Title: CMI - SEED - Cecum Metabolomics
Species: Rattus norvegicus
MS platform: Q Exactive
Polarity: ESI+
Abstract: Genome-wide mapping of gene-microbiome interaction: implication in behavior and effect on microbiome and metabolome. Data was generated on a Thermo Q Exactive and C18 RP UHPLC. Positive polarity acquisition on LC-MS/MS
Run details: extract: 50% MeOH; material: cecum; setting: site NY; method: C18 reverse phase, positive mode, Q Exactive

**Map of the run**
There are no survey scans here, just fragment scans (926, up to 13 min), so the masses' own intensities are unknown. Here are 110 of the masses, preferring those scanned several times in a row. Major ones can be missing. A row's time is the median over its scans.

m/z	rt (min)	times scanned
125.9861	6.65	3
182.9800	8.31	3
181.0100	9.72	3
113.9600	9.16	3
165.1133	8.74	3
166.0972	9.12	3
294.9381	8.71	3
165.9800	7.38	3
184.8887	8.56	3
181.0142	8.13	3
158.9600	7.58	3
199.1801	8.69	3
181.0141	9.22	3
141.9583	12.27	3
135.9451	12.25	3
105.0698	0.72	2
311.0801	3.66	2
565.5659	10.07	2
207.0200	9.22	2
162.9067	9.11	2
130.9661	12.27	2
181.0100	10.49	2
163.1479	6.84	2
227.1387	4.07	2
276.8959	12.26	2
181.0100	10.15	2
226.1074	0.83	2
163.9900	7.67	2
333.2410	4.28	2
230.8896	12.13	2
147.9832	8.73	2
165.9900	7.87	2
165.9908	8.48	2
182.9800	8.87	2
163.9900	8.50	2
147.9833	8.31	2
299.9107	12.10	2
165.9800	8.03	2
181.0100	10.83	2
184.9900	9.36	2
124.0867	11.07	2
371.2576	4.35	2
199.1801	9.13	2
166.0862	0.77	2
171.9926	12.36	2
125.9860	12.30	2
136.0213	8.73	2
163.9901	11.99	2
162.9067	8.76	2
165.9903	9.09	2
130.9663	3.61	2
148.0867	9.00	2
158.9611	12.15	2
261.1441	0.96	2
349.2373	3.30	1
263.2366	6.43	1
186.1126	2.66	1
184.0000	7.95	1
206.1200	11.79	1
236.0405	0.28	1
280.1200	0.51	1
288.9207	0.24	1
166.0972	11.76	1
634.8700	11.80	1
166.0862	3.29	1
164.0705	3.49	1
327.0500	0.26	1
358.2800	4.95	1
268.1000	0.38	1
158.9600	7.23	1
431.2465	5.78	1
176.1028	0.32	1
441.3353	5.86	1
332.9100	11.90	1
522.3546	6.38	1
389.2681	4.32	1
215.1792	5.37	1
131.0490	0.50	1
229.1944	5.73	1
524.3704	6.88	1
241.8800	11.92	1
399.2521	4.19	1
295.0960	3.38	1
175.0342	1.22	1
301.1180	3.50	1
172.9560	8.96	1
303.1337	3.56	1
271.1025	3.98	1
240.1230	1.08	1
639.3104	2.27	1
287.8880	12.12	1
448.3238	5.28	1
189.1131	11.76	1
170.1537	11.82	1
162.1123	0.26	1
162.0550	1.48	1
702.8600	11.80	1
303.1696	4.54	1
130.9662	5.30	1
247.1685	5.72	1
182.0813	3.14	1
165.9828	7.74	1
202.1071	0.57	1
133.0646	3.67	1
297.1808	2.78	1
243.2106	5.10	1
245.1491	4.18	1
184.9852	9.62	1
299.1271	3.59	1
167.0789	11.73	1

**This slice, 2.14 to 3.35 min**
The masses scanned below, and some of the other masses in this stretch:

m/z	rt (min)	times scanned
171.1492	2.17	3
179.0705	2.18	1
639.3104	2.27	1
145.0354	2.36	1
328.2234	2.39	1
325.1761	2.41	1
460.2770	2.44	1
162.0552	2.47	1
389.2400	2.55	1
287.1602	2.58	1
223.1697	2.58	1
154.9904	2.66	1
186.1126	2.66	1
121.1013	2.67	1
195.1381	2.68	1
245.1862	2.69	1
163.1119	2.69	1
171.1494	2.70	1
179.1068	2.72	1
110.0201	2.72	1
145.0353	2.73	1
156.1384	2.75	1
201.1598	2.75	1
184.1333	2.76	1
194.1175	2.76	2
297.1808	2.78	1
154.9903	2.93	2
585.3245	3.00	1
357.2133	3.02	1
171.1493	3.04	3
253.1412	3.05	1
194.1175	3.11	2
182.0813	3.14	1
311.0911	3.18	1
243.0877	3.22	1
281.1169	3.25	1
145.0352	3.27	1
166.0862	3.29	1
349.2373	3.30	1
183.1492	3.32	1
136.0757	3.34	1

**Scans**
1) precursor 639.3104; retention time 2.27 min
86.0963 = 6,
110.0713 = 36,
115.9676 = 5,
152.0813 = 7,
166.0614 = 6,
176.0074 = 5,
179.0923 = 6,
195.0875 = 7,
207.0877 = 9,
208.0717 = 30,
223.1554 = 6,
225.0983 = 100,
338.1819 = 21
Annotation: Ion formula probably C27H43N8O10+.
Annotated peaks:
  338.1819: C15H24N5O4+
  225.0983: C9H13N4O3+
  223.1554: C11H19N4O+
  208.0717: C9H10N3O3+
  207.0877: C9H11N4O2+
  195.0875: C8H11N4O2+
  179.0923: C8H11N4O+
  166.0614: C7H8N3O2+
  152.0813: C7H10N3O+
  110.0713: C5H8N3+
  86.0963: C5H12N+

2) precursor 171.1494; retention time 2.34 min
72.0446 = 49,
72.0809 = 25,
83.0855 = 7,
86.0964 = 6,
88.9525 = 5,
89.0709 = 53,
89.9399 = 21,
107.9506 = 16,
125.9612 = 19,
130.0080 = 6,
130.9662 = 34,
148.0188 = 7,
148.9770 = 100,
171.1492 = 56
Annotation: Ion formula probably C9H19N2O+.

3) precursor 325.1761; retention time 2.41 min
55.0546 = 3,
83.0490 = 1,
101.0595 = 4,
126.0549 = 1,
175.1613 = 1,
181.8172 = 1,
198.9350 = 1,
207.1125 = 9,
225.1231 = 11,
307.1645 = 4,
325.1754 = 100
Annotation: Ion formula probably C16H25N2O5+. A better scan would help confirm this.
Annotated peaks:
  325.1754: C16H25N2O5+ precursor
  307.1645: C16H23N2O4+ loss of H2O
  225.1231: C11H17N2O3+
  207.1125: C11H15N2O2+
  126.0549: C6H8NO2+
  101.0595: C5H9O2+
  83.0490: C5H7O+
  55.0546: C4H7+

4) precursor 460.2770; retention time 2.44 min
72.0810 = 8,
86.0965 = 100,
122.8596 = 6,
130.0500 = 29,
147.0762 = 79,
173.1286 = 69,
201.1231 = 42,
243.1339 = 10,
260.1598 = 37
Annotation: Likely formula C20H37N5O7 ([M+H]+, ion C20H38N5O7+).
Annotated peaks:
  260.1598: C11H22N3O4+
  243.1339: C11H19N2O4+
  201.1231: C9H17N2O3+
  173.1286: C8H17N2O2+
  147.0762: C5H11N2O3+
  130.0500: C5H8NO3+
  86.0965: C5H12N+
  72.0810: C4H10N+

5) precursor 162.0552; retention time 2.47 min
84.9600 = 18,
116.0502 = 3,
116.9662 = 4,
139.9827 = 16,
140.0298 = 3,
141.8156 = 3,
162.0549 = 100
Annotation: Ion formula probably C9H8NO2+. A better scan would help confirm this.

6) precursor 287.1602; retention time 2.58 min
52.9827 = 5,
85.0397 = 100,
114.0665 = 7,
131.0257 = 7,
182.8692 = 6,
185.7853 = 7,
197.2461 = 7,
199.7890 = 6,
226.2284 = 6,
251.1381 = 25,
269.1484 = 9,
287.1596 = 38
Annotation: Ion formula probably C13H23N2O5+. A better scan would help confirm this.
Annotated peaks:
  287.1596: C13H23N2O5+ precursor
  269.1484: C13H21N2O4+ loss of H2O
  251.1381: C13H19N2O3+ loss of 2 H2O
  85.0397: C3H5N2O+

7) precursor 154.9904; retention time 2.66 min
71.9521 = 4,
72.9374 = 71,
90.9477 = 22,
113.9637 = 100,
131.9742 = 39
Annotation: Reads as inorganic or metal-containing ion.

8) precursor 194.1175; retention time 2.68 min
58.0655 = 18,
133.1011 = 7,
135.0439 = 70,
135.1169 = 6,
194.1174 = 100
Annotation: [M]+ of C11H16NO2; best candidate, uncertain: (4-carboxyphenyl)methyl-trimethylazanium, C[N+](C)(C)Cc1ccc(C(=O)O)cc1.
Structure candidates for C11H16NO2 [M]+, most likely first:
  0.56 (4-carboxyphenyl)methyl-trimethylazanium, C[N+](C)(C)Cc1ccc(C(=O)O)cc1
  0.06 (3-carboxyphenyl)methyl-trimethylazanium, C[N+](C)(C)Cc1cccc(C(=O)O)c1
  0.38 not listed
Annotated peaks:
  194.1174: C11H16NO2+ precursor
  135.1169: C10H15+ loss of CHNO2
  135.0439: C8H7O2+ loss of C3H9N
  133.1011: C10H13+ loss of CH3NO2
  58.0655: C3H8N+

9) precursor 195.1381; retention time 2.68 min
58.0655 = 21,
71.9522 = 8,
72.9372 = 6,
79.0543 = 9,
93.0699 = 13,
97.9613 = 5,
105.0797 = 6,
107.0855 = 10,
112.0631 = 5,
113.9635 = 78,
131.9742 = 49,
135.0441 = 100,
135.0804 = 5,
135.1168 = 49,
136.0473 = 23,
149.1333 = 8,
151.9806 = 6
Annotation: Likely formula C12H18O2 ([M+H]+, ion C12H19O2+). Much of the strong signal is not assigned to this ion.

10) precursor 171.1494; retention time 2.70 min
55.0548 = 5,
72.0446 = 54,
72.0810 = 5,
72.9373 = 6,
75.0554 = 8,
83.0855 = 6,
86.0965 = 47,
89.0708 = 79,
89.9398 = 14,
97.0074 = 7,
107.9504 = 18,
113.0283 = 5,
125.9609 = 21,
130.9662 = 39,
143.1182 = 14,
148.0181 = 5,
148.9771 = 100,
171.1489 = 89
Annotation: Ion formula probably C9H19N2O+.
Annotated peaks:
  171.1489: C9H19N2O+ precursor
  143.1182: C7H15N2O+ loss of C2H4
  89.0708: C3H9N2O+ loss of C6H10
  86.0965: C5H12N+ loss of C4H7NO
  83.0855: C6H11+ loss of C3H8N2O
  75.0554: C2H7N2O+ loss of C7H12
  72.0810: C4H10N+ loss of C5H9NO
  72.0446: C3H6NO+ loss of C6H13N
  55.0548: C4H7+

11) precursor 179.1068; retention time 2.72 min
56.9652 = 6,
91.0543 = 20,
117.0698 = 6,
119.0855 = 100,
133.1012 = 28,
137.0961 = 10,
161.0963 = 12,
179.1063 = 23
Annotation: Likely formula C11H14O2 ([M+H]+, ion C11H15O2+).
Annotated peaks:
  179.1063: C11H15O2+ precursor
  161.0963: C11H13O+ loss of H2O
  137.0961: C9H13O+ loss of C2H2O
  133.1012: C10H13+ loss of CH2O2
  119.0855: C9H11+ loss of C2H4O2
  117.0698: C9H9+ loss of C2H6O2
  91.0543: C7H7+ loss of C4H8O2

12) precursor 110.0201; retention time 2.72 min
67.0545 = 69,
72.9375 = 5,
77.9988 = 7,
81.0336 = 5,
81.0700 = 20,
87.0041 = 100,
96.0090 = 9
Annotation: Reads as inorganic or metal-containing ion. A better scan would help confirm this.

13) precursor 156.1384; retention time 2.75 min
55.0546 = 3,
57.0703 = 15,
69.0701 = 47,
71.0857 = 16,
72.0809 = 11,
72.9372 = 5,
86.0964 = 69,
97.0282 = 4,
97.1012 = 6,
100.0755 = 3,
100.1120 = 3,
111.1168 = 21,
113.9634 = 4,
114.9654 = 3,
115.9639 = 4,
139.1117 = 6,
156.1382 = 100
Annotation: Tentatively the lipid FA 9:1 amide (C9H17NO, [M+H]+).
Annotated peaks:
  156.1382: C9H18NO+ precursor
  139.1117: C9H15O+ loss of NH3
  111.1168: C8H15+ loss of CH3NO
  100.1120: C6H14N+ loss of C3H4O
  100.0755: C5H10NO+ loss of C4H8
  97.1012: C7H13+ loss of C2H5NO
  86.0964: C5H12N+ loss of C4H6O
  72.0809: C4H10N+ loss of C5H8O
  71.0857: C5H11+ loss of C4H7NO
  69.0701: C5H9+ loss of C4H9NO
  57.0703: C4H9+ loss of C5H9NO
  55.0546: C4H7+

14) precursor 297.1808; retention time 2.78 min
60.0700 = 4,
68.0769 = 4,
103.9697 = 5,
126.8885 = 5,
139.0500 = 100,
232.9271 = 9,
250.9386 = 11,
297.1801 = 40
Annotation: Ion formula probably C15H25N2O4+. Another ion of the same compound would help confirm this.
Annotated peaks:
  297.1801: C15H25N2O4+ precursor
  139.0500: C6H7N2O2+

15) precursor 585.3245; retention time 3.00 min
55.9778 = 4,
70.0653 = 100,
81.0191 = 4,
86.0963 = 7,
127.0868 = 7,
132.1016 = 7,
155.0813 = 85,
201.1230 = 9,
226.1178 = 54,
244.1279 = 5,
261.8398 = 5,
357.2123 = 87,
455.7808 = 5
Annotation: Likely formula C26H44N6O9 ([M+H]+, ion C26H45N6O9+). Class: Polypeptides.
Annotated peaks:
  226.1178: C10H16N3O3+
  201.1230: C9H17N2O3+
  155.0813: C7H11N2O2+
  132.1016: C6H14NO2+
  127.0868: C6H11N2O+
  86.0963: C5H12N+
  70.0653: C4H8N+

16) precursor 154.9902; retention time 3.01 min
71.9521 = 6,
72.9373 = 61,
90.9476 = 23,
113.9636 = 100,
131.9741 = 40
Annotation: Reads as inorganic or metal-containing ion.

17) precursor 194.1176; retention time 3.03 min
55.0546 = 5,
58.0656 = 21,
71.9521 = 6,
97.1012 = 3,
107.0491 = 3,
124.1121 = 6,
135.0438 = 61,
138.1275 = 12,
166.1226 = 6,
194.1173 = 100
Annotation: [M]+ of C11H16NO2; best candidate, uncertain: (4-carboxyphenyl)methyl-trimethylazanium, C[N+](C)(C)Cc1ccc(C(=O)O)cc1.
Structure candidates for C11H16NO2 [M]+, most likely first:
  0.55 (4-carboxyphenyl)methyl-trimethylazanium, C[N+](C)(C)Cc1ccc(C(=O)O)cc1
  0.06 (3-carboxyphenyl)methyl-trimethylazanium, C[N+](C)(C)Cc1cccc(C(=O)O)c1
  0.39 not listed
Annotated peaks:
  194.1173: C11H16NO2+ precursor
  166.1226: C10H16NO+ loss of CO
  138.1275: C9H16N+ loss of C2O2
  135.0438: C8H7O2+ loss of C3H9N
  124.1121: C8H14N+ loss of C3H2O2
  107.0491: C7H7O+ loss of C4H9NO
  97.1012: C7H13+ loss of C4H3NO2
  58.0656: C3H8N+
  55.0546: C4H7+

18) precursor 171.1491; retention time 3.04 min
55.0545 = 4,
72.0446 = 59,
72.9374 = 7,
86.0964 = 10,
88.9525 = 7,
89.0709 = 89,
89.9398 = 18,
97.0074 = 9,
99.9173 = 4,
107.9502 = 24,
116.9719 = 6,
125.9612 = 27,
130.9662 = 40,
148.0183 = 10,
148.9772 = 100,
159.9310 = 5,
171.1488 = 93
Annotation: Ion formula probably C9H19N2O+.

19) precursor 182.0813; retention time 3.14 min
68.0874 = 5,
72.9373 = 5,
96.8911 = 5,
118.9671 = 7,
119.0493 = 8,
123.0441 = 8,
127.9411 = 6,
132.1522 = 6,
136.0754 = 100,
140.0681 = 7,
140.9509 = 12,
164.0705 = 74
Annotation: Likely formula C9H11NO3 ([M+H]+, ion C9H12NO3+).
Structure candidates for C9H11NO3 [M+H]+, most likely first:
  0.13 Tyrosine, NC(Cc1ccc(O)cc1)C(=O)O
  0.87 not listed
Annotated peaks:
  164.0705: C9H10NO2+ loss of H2O
  136.0754: C8H10NO+ loss of CH2O2
  123.0441: C7H7O2+ loss of C2H5NO
  119.0493: C8H7O+ loss of CH5NO2

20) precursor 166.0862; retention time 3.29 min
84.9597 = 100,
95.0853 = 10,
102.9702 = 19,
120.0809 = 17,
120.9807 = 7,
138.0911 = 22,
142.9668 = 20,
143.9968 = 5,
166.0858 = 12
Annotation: Composition C9H12NO2+; not identified further. Much of the strong signal is not assigned to this ion.

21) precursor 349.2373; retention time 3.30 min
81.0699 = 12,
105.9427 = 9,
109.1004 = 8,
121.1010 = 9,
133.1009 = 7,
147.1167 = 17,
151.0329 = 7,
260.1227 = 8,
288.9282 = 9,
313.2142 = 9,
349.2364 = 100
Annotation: Ion formula probably C21H33O4+.
Structure candidates for C21H32O4 [M+H]+, most likely first:
  0.11 CC(=O)C1CCC2C1(C)CCC1C23CCC2(O)CC(O)CCC12CO3
  0.05 Topsentolide C2, CCC=CCC=CCC(O)C(C=CC1CC=CCCCC(=O)O1)OC
  0.04 C=C1CCC2C(C)(CO)C(O)CCC2(C)C1CC(C)C1=CCOC1=O
  0.80 not listed
Annotated peaks:
  349.2364: C21H33O4+ precursor
  147.1167: C11H15+
  133.1009: C10H13+
  121.1010: C9H13+
  109.1004: C8H13+
  81.0699: C6H9+

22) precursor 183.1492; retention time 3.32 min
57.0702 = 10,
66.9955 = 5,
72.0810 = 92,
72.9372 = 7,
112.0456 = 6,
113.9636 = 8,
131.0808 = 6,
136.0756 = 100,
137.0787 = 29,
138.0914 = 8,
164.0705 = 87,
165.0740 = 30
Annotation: Composition C10H19N2O+; not identified further. Much of the strong signal is not assigned to this ion.

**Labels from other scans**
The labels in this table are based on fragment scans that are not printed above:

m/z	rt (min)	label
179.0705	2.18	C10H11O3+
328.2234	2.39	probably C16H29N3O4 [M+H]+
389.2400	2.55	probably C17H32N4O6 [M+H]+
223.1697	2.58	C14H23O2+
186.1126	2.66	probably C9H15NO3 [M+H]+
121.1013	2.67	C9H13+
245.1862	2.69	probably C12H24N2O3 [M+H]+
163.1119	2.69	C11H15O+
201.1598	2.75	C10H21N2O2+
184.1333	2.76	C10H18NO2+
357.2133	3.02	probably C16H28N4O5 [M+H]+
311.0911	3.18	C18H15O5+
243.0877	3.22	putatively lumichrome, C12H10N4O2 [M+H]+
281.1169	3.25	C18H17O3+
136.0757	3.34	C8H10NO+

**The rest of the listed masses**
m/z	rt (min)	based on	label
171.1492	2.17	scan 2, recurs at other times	tentatively C9H19N2O+ (perhaps background, or a peak's tail)
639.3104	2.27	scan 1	tentatively C27H43N8O10+
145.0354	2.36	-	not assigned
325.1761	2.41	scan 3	tentatively C16H25N2O5+
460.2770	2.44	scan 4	probably C20H37N5O7 [M+H]+
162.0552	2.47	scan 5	tentatively C9H8NO2+
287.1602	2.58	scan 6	tentatively C13H23N2O5+
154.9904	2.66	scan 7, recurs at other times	probably an inorganic or metal-containing ion (perhaps background, or a peak's tail)
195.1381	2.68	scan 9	probably C12H18O2 [M+H]+ (the spectrum may be mixed)
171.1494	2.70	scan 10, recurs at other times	tentatively C9H19N2O+ (perhaps background, or a peak's tail)
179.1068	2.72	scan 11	probably C11H14O2 [M+H]+
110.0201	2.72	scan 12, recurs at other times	probably an inorganic or metal-containing ion (perhaps background, or a peak's tail)
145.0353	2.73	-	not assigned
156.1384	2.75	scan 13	tentatively FA 9:1 amide, C9H17NO [M+H]+
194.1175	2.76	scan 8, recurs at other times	tentatively (4-carboxyphenyl)methyl-trimethylazanium, C11H16NO2 [M]+, usually a lab contaminant (perhaps background, or a peak's tail)
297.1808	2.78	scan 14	tentatively C15H25N2O4+
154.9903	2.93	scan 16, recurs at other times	probably an inorganic or metal-containing ion (perhaps background, or a peak's tail)
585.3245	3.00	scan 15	probably C26H44N6O9 [M+H]+
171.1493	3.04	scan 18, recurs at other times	tentatively C9H19N2O+ (perhaps background, or a peak's tail)
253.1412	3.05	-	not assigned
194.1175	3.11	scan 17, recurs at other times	tentatively (4-carboxyphenyl)methyl-trimethylazanium, C11H16NO2 [M]+, usually a lab contaminant (perhaps background, or a peak's tail)
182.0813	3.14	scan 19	probably C9H11NO3 [M+H]+
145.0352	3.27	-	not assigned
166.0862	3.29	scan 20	probably C9H12NO2+ (the spectrum may be mixed)
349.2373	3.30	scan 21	tentatively C21H33O4+
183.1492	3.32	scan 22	probably C10H19N2O+ (the spectrum may be mixed)